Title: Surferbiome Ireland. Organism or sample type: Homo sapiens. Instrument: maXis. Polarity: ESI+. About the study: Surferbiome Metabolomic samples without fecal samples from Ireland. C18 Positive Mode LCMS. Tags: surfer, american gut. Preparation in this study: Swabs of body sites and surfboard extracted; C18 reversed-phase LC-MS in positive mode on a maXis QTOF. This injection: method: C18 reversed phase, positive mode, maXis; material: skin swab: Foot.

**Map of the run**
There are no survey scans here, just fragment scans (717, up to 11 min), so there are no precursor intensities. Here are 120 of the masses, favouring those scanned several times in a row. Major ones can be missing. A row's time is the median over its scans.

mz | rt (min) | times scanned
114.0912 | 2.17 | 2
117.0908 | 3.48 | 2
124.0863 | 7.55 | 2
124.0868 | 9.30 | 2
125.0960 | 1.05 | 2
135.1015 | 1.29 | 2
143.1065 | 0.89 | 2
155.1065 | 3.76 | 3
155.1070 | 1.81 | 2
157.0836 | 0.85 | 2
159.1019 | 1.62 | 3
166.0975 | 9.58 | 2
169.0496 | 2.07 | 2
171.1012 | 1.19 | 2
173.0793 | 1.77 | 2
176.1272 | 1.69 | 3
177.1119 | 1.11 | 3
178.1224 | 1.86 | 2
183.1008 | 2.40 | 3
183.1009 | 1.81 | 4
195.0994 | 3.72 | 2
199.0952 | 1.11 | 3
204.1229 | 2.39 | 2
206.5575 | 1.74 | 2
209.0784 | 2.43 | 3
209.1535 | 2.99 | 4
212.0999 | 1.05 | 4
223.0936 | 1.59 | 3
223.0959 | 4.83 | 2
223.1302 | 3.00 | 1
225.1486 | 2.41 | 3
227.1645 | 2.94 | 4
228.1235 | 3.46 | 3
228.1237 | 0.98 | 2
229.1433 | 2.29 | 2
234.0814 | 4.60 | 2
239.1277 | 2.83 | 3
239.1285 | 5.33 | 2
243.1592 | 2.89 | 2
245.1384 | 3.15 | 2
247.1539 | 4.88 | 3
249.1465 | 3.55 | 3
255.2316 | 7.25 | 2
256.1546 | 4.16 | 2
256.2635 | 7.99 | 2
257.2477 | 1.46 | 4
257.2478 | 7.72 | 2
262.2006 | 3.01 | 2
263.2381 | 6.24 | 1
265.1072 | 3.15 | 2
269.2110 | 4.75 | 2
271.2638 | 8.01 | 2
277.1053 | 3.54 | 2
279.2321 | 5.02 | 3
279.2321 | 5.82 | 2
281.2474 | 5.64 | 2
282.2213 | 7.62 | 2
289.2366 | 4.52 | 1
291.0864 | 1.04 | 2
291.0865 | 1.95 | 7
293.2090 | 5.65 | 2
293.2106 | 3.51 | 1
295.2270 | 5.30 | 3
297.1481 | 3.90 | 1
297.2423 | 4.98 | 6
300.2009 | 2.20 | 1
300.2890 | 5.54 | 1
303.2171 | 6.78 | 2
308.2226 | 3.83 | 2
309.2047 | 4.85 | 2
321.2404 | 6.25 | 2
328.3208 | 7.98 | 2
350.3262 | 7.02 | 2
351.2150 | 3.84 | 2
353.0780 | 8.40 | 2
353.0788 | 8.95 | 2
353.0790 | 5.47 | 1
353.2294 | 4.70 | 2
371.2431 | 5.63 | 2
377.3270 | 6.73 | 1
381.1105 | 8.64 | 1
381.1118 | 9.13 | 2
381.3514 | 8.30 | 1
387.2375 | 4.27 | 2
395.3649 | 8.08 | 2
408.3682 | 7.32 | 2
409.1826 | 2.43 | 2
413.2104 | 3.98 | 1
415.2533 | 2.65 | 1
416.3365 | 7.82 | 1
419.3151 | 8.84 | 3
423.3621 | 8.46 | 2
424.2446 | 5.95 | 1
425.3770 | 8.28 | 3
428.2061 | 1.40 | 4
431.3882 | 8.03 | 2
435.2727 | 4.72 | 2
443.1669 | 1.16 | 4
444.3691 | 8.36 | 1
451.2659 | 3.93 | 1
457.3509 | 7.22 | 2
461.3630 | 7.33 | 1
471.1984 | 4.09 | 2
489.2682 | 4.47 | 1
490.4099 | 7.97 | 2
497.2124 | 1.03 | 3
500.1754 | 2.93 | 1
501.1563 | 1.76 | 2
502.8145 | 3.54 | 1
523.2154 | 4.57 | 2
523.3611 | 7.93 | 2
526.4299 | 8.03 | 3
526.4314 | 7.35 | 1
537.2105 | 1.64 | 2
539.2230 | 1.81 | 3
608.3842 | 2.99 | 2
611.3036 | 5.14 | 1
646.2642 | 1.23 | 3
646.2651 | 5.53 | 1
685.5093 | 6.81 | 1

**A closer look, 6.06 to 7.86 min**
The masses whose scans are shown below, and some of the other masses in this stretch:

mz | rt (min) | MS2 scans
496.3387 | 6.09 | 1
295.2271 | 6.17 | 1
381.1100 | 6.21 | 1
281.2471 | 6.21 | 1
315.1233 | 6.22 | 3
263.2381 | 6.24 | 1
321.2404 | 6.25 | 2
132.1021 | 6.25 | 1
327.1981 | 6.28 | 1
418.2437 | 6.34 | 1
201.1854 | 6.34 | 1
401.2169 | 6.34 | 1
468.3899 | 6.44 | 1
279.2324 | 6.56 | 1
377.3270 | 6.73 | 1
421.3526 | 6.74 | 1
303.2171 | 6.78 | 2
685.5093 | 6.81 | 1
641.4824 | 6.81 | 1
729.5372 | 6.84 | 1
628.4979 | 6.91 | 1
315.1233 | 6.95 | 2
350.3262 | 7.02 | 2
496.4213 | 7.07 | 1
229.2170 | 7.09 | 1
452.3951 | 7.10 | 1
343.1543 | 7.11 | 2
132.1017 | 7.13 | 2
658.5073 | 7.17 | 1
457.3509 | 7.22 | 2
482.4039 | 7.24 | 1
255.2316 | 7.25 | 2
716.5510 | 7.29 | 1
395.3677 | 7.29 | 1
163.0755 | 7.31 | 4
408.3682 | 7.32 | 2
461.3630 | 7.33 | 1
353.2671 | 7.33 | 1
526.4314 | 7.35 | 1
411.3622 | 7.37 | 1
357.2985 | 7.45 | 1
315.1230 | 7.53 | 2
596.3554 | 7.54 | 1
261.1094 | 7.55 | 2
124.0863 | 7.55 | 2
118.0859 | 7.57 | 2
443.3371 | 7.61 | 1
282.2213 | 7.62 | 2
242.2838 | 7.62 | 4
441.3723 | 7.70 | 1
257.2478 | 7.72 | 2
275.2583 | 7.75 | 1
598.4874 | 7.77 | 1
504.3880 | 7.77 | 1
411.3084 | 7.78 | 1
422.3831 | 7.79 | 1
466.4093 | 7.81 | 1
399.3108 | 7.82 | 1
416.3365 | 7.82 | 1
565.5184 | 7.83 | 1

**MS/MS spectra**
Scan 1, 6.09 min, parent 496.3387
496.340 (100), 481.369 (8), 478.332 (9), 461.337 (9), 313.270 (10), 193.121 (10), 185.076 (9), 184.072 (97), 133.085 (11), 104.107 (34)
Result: Fragments are those of a lysophosphatidylcholine. Mass fits LPC 16:0, C24H50NO7P, as [M+H]+.
Assigned peaks:
- 104.107 C5H14NO+
- 193.121 C12H17O2+
- 478.332 C24H49NO6P+
- 496.340 C24H51NO7P+ precursor

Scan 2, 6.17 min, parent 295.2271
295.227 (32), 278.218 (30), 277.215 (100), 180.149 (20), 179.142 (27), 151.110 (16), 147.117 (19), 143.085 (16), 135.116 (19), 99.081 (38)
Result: Ion formula C18H31O3+; adduct and structure open.
Assigned peaks:
- 99.081 C6H11O+
- 135.116 C10H15+
- 143.085 C11H11+
- 147.117 C11H15+
- 277.215 C18H29O2+
- 295.227 C18H31O3+ precursor

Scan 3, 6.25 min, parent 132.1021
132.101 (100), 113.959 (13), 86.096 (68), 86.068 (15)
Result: C6H14NO2+; most likely C6H13NO2 as [M+H]+. No structure assigned. Likely class: Carboxylic acids and derivatives.
Chance of each structure for C6H13NO2 [M+H]+:
- Isoleucine, CCC(C)C(N)C(=O)O: 0.26
- Leucine, CC(C)CC(N)C(=O)O: 0.05
- other: 0.69
Assigned peaks:
- 86.096 C5H12N+
- 132.101 C6H14NO2+ precursor

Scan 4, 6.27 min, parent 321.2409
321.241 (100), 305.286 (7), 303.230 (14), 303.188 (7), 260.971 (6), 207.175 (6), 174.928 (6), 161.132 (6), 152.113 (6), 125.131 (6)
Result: Best ion formula, uncertain: C18H34NaO3+.

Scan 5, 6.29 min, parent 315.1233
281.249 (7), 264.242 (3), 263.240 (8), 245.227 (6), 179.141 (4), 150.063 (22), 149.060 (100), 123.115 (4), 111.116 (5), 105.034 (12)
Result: [M+H]+ of C18H18O5; a weak lead is Diethylene glycol dibenzoate, O=C(OCCOCCOC(=O)c1ccccc1)c1ccccc1 or something close to it. This scan alone may not settle the call.
Chance of each structure for C18H18O5 [M+H]+:
- Diethylene glycol dibenzoate, O=C(OCCOCCOC(=O)c1ccccc1)c1ccccc1: 0.35
- other: 0.65
Assigned peaks:
- 105.034 C7H5O+
- 149.060 C9H9O2+

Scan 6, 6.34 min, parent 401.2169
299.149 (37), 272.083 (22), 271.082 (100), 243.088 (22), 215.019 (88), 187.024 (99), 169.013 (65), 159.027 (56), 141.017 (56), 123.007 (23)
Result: C20H33O8+; most likely C20H32O8 as [M+H]+. No structure assigned.
Assigned peaks:
- 141.017 C6H5O4+
- 169.013 C7H5O5+
- 187.024 C7H7O6+
- 215.019 C8H7O7+
- 243.088 C11H15O6+
- 271.082 C12H15O7+
- 299.149 C15H23O6+

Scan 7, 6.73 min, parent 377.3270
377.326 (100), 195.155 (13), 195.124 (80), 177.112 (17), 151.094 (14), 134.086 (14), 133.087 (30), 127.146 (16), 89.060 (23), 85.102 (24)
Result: Best ion formula, uncertain: C21H45O5+.
Chance of each structure for C21H44O5 [M+H]+:
- 2-[2-[2-(2-tridecoxyethoxy)ethoxy]ethoxy]ethanol, CCCCCCCCCCCCCOCCOCCOCCOCCO: 0.29
- 2-[2-[2-(2-tridecan-5-yloxyethoxy)ethoxy]ethoxy]ethanol, CCCCCCCCC(CCCC)OCCOCCOCCOCCO: 0.09
- 2-[2-[2-[2-(11-methyldodecoxy)ethoxy]ethoxy]ethoxy]ethanol, CC(C)CCCCCCCCCCOCCOCCOCCOCCO: 0.08
- 2-[2-[2-(2-tridecan-6-yloxyethoxy)ethoxy]ethoxy]ethanol, CCCCCCCC(CCCCC)OCCOCCOCCOCCO: 0.06
- 2-[2-[2-(2-tridecan-7-yloxyethoxy)ethoxy]ethoxy]ethanol, CCCCCCC(CCCCCC)OCCOCCOCCOCCO: 0.06
- other: 0.42
Assigned peaks:
- 85.102 C6H13+
- 195.124 C8H19O5+
- 377.326 C21H45O5+ precursor

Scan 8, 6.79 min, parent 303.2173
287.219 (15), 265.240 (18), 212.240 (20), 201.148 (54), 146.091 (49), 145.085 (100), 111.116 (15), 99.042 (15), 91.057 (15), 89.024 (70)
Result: Best ion formula, uncertain: C16H31O5+. Some main peaks are unassigned, so the spectrum may be mixed.

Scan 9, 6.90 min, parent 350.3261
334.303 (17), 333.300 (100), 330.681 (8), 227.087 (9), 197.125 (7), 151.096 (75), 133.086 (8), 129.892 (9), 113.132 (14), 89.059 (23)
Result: C19H44NO4+; most likely C19H40O4 as [M+NH4]+. No structure assigned.
Chance of each structure for C19H40O4 [M+NH4]+:
- 2-[2-(2-tridecoxyethoxy)ethoxy]ethanol, CCCCCCCCCCCCCOCCOCCOCCO: 0.50
- 2-[2-[2-(11-methyldodecoxy)ethoxy]ethoxy]ethanol, CC(C)CCCCCCCCCCOCCOCCOCCO: 0.08
- other: 0.42
Assigned peaks:
- 113.132 C8H17+
- 151.096 C6H15O4+
- 333.300 C19H41O4+

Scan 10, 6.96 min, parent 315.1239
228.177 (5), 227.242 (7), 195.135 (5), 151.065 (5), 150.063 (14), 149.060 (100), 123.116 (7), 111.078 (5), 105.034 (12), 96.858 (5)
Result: C18H19O5+; most likely C18H18O5 as [M+H]+. No structure assigned.
Chance of each structure for C18H18O5 [M+H]+:
- Diethylene glycol dibenzoate, O=C(OCCOCCOC(=O)c1ccccc1)c1ccccc1: 0.34
- other: 0.66
Assigned peaks:
- 105.034 C7H5O+
- 149.060 C9H9O2+

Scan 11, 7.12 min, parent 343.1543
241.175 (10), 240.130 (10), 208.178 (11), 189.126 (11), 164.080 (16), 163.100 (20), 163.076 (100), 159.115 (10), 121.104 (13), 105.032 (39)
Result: Likely Di(propylene glycol) dibenzoate, CC(COCC(C)OC(=O)c1ccccc1)OC(=O)c1ccccc1 or a close isomer (C20H22O5, [M+H]+).

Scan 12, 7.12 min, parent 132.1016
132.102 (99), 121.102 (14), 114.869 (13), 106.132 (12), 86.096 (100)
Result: C6H14NO2+; most likely C6H13NO2 as [M+H]+. No structure assigned. Likely class: Carboxylic acids and derivatives.
Chance of each structure for C6H13NO2 [M+H]+:
- Isoleucine, CCC(C)C(N)C(=O)O: 0.26
- Leucine, CC(C)CC(N)C(=O)O: 0.05
- other: 0.69
Assigned peaks:
- 86.096 C5H12N+
- 132.102 C6H14NO2+ precursor

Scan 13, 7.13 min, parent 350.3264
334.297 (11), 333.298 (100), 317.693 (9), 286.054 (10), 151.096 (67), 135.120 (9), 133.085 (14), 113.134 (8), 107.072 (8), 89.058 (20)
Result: Best ion formula, uncertain: C19H44NO4+. This scan alone may not settle the call.
Chance of each structure for C19H40O4 [M+NH4]+:
- 2-[2-(2-tridecoxyethoxy)ethoxy]ethanol, CCCCCCCCCCCCCOCCOCCOCCO: 0.28
- 2-[2-(2-tridecan-2-yloxyethoxy)ethoxy]ethanol, CCCCCCCCCCCC(C)OCCOCCOCCO: 0.03
- other: 0.69
Assigned peaks:
- 151.096 C6H15O4+
- 333.298 C19H41O4+
- 334.297 C18H40NO4+

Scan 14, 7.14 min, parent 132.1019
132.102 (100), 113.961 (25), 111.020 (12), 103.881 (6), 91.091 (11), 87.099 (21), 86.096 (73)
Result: C6H14NO2+; most likely C6H13NO2 as [M+H]+. No structure assigned. This scan alone may not settle the call.
Chance of each structure for C6H13NO2 [M+H]+:
- Isoleucine, CCC(C)C(N)C(=O)O: 0.26
- Leucine, CC(C)CC(N)C(=O)O: 0.08
- N-hydroxy-N-pentylformamide, CCCCCN(O)C=O: 0.03
- other: 0.63
Assigned peaks:
- 86.096 C5H12N+
- 132.102 C6H14NO2+ precursor

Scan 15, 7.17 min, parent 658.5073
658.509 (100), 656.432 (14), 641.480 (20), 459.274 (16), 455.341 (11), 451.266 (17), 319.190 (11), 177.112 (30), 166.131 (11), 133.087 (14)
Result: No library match. Formula: undetermined. Precursor loses NH3 to 641.480. Small ions: 133.087 C6H13O3+.

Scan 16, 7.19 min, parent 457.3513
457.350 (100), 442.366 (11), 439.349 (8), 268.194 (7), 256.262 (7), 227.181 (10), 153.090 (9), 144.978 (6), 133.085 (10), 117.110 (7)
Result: Best ion formula, uncertain: C24H50NaO6+. Another ion of the same compound would help confirm this.

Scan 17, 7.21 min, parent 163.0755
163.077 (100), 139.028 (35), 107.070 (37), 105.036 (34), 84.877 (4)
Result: Ion formula C10H11O2+; adduct and structure open. This scan alone may not settle the call.

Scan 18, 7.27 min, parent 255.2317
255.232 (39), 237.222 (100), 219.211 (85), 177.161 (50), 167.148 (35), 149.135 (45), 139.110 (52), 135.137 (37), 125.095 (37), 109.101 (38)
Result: Ion formula C16H31O2+; adduct and structure open. Some main peaks are unassigned, so the spectrum may be mixed.

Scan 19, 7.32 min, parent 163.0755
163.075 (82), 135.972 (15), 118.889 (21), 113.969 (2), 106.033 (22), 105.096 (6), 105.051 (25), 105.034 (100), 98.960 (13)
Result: C10H11O2+; most likely C10H10O2 as [M+H]+. No structure assigned.
Chance of each structure for C10H10O2 [M+H]+:
- 1-(7-methoxycyclohepta-1,3,4,6-tetraen-1-yl)ethanone, COC1=CC=C=CC=C1C(C)=O: 0.16
- Benzoylacetone, CC(=O)CC(=O)c1ccccc1: 0.15
- Allyl benzoate, C=CCOC(=O)c1ccccc1: 0.13
- other: 0.56
Assigned peaks:
- 105.034 C7H5O+
- 163.075 C10H11O2+ precursor

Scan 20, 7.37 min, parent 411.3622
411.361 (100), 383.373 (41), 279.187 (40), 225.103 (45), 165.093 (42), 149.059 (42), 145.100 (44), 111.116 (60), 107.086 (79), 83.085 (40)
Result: Best ion formula, uncertain: C29H47O+. Some main peaks are unassigned, so the spectrum may be mixed.

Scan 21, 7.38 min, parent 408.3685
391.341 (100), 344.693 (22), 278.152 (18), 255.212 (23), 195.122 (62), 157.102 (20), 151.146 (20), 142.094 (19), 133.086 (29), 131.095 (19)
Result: Best ion formula, uncertain: C22H50NO5+. Some main peaks are unassigned, so the spectrum may be mixed.

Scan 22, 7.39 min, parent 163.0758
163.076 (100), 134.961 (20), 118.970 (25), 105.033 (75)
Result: C10H11O2+; most likely C10H10O2 as [M+H]+. No structure assigned.
Chance of each structure for C10H10O2 [M+H]+:
- Benzoylacetone, CC(=O)CC(=O)c1ccccc1: 0.25
- Allyl benzoate, C=CCOC(=O)c1ccccc1: 0.15
- 1-(7-methoxycyclohepta-1,3,4,6-tetraen-1-yl)ethanone, COC1=CC=C=CC=C1C(C)=O: 0.10
- other: 0.50
Assigned peaks:
- 105.033 C7H5O+
- 163.076 C10H11O2+ precursor

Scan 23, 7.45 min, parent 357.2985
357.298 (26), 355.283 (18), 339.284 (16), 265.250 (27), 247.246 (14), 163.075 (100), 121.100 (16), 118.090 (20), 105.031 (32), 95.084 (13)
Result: Ion formula C21H41O4+; adduct and structure open. This scan alone may not settle the call.

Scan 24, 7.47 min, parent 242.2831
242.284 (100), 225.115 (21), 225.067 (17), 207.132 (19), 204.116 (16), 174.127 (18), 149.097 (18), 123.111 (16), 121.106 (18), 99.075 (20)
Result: Best ion formula, uncertain: C16H36N+. This scan alone may not settle the call. Some main peaks are unassigned, so the spectrum may be mixed.

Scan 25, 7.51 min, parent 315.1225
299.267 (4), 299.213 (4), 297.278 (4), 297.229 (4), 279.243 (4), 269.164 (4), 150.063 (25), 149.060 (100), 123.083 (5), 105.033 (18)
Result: [M+H]+ of C18H18O5; a weak lead is Diethylene glycol dibenzoate, O=C(OCCOCCOC(=O)c1ccccc1)c1ccccc1 or something close to it. This scan alone may not settle the call.
Chance of each structure for C18H18O5 [M+H]+:
- Diethylene glycol dibenzoate, O=C(OCCOCCOC(=O)c1ccccc1)c1ccccc1: 0.39
- other: 0.61
Assigned peaks:
- 105.033 C7H5O+
- 149.060 C9H9O2+

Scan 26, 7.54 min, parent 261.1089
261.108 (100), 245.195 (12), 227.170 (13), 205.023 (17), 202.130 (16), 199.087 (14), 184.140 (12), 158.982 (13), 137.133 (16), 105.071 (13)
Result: Best ion formula, uncertain: C13H18NaO4+. Another ion of the same compound would help confirm this.

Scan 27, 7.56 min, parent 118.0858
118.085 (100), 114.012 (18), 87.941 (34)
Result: Best ion formula, uncertain: C5H12NO2+. This scan alone may not settle the call.

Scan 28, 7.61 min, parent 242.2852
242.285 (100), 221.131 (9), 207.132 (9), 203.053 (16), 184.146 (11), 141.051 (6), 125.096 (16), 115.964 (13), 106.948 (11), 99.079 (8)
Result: Best ion formula, uncertain: C16H36N+.

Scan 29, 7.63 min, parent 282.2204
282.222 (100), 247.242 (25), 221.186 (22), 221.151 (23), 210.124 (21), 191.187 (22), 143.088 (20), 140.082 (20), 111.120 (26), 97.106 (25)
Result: Best ion formula, uncertain: C20H28N+. This scan alone may not settle the call. Some main peaks are unassigned, so the spectrum may be mixed.

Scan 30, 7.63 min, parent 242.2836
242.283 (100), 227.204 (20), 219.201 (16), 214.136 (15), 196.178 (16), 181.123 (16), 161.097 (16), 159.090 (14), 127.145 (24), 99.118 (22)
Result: Best ion formula, uncertain: C16H36N+. This scan alone may not settle the call.

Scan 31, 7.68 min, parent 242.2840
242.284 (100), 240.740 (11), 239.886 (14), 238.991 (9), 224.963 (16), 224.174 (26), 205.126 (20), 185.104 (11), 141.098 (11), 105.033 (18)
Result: Best ion formula, uncertain: C16H36N+.

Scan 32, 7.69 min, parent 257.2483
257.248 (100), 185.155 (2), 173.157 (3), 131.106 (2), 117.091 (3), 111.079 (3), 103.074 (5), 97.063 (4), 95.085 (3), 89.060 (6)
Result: Ion formula C16H33O2+; adduct and structure open.

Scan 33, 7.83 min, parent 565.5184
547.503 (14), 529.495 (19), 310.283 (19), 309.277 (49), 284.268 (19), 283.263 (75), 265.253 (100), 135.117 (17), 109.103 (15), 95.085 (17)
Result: Ion formula C36H69O4+; adduct and structure open.
Assigned peaks:
- 95.085 C7H11+
- 135.117 C10H15+
- 265.253 C18H33O+
- 283.263 C18H35O2+
- 309.277 C20H37O2+
- 529.495 C36H65O2+

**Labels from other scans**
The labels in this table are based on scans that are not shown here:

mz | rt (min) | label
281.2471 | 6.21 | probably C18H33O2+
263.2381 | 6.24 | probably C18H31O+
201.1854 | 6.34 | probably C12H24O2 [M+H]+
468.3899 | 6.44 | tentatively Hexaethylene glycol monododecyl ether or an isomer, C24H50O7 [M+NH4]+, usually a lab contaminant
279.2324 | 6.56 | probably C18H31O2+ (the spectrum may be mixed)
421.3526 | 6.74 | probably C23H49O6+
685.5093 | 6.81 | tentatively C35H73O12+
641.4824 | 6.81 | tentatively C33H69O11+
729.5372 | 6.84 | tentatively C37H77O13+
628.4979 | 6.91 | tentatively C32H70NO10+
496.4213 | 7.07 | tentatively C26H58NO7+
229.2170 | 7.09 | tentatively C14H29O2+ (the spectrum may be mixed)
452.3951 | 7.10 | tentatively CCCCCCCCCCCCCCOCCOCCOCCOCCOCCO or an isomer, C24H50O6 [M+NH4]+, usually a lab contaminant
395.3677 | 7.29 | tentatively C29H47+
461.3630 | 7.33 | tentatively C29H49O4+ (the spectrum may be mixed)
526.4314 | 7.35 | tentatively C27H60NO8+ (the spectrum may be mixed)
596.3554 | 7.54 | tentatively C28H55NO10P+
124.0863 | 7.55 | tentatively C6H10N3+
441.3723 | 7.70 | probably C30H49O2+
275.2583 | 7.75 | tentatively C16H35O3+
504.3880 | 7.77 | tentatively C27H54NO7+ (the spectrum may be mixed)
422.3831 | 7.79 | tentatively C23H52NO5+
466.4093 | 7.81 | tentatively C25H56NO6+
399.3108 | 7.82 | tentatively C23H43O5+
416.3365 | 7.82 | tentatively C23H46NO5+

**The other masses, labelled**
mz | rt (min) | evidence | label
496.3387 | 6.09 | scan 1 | LPC 16:0, C24H50NO7P [M+H]+
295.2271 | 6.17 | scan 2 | C18H31O3+
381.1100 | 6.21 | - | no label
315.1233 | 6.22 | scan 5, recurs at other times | tentatively Diethylene glycol dibenzoate or an isomer, C18H18O5 [M+H]+, usually a lab contaminant (perhaps background, or a peak's tail)
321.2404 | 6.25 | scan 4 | tentatively C18H34NaO3+
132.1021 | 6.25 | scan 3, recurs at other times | probably C6H13NO2 [M+H]+ (perhaps background, or a peak's tail)
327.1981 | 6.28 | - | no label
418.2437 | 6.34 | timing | probably [M+NH4]+ of the molecule that gives 401.2169 (C20H32O8)
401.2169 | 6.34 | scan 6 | probably C20H32O8 [M+H]+
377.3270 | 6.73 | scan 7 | tentatively C21H45O5+
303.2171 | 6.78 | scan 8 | tentatively C16H31O5+ (the spectrum may be mixed)
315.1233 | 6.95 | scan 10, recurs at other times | probably C18H18O5 [M+H]+ (perhaps background, or a peak's tail)
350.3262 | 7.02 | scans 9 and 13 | probably C19H40O4 [M+NH4]+
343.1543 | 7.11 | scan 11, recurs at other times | likely Di(propylene glycol) dibenzoate or an isomer, C20H22O5 [M+H]+, usually a lab contaminant (perhaps background, or a peak's tail)
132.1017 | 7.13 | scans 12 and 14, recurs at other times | probably C6H13NO2 [M+H]+ (perhaps background, or a peak's tail)
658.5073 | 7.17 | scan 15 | no label
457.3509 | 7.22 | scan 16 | tentatively C24H50NaO6+
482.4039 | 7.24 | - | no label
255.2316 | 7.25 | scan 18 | probably C16H31O2+ (the spectrum may be mixed)
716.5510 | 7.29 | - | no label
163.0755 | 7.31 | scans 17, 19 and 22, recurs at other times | probably C10H10O2 [M+H]+ (perhaps background, or a peak's tail)
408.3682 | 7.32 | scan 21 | tentatively C22H50NO5+ (the spectrum may be mixed)
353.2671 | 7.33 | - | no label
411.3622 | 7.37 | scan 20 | tentatively C29H47O+ (the spectrum may be mixed)
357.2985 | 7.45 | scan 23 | probably C21H41O4+
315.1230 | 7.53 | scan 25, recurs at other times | tentatively Diethylene glycol dibenzoate or an isomer, C18H18O5 [M+H]+, usually a lab contaminant (perhaps background, or a peak's tail)
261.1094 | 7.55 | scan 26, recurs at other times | tentatively C13H18NaO4+ (perhaps background, or a peak's tail)
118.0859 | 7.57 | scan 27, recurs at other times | tentatively C5H12NO2+ (perhaps background, or a peak's tail)
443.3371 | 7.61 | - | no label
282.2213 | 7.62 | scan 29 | tentatively C20H28N+ (the spectrum may be mixed)
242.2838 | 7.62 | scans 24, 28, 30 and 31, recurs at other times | tentatively C16H36N+ (the spectrum may be mixed) (perhaps background, or a peak's tail)
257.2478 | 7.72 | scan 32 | probably C16H33O2+
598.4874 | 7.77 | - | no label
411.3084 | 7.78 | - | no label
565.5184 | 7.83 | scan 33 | C36H69O4+

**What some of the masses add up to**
- At 6.34 min, 2 masses probably come from one molecule, C20H32O8: 401.2169 [M+H]+ and 418.2437 [M+NH4]+.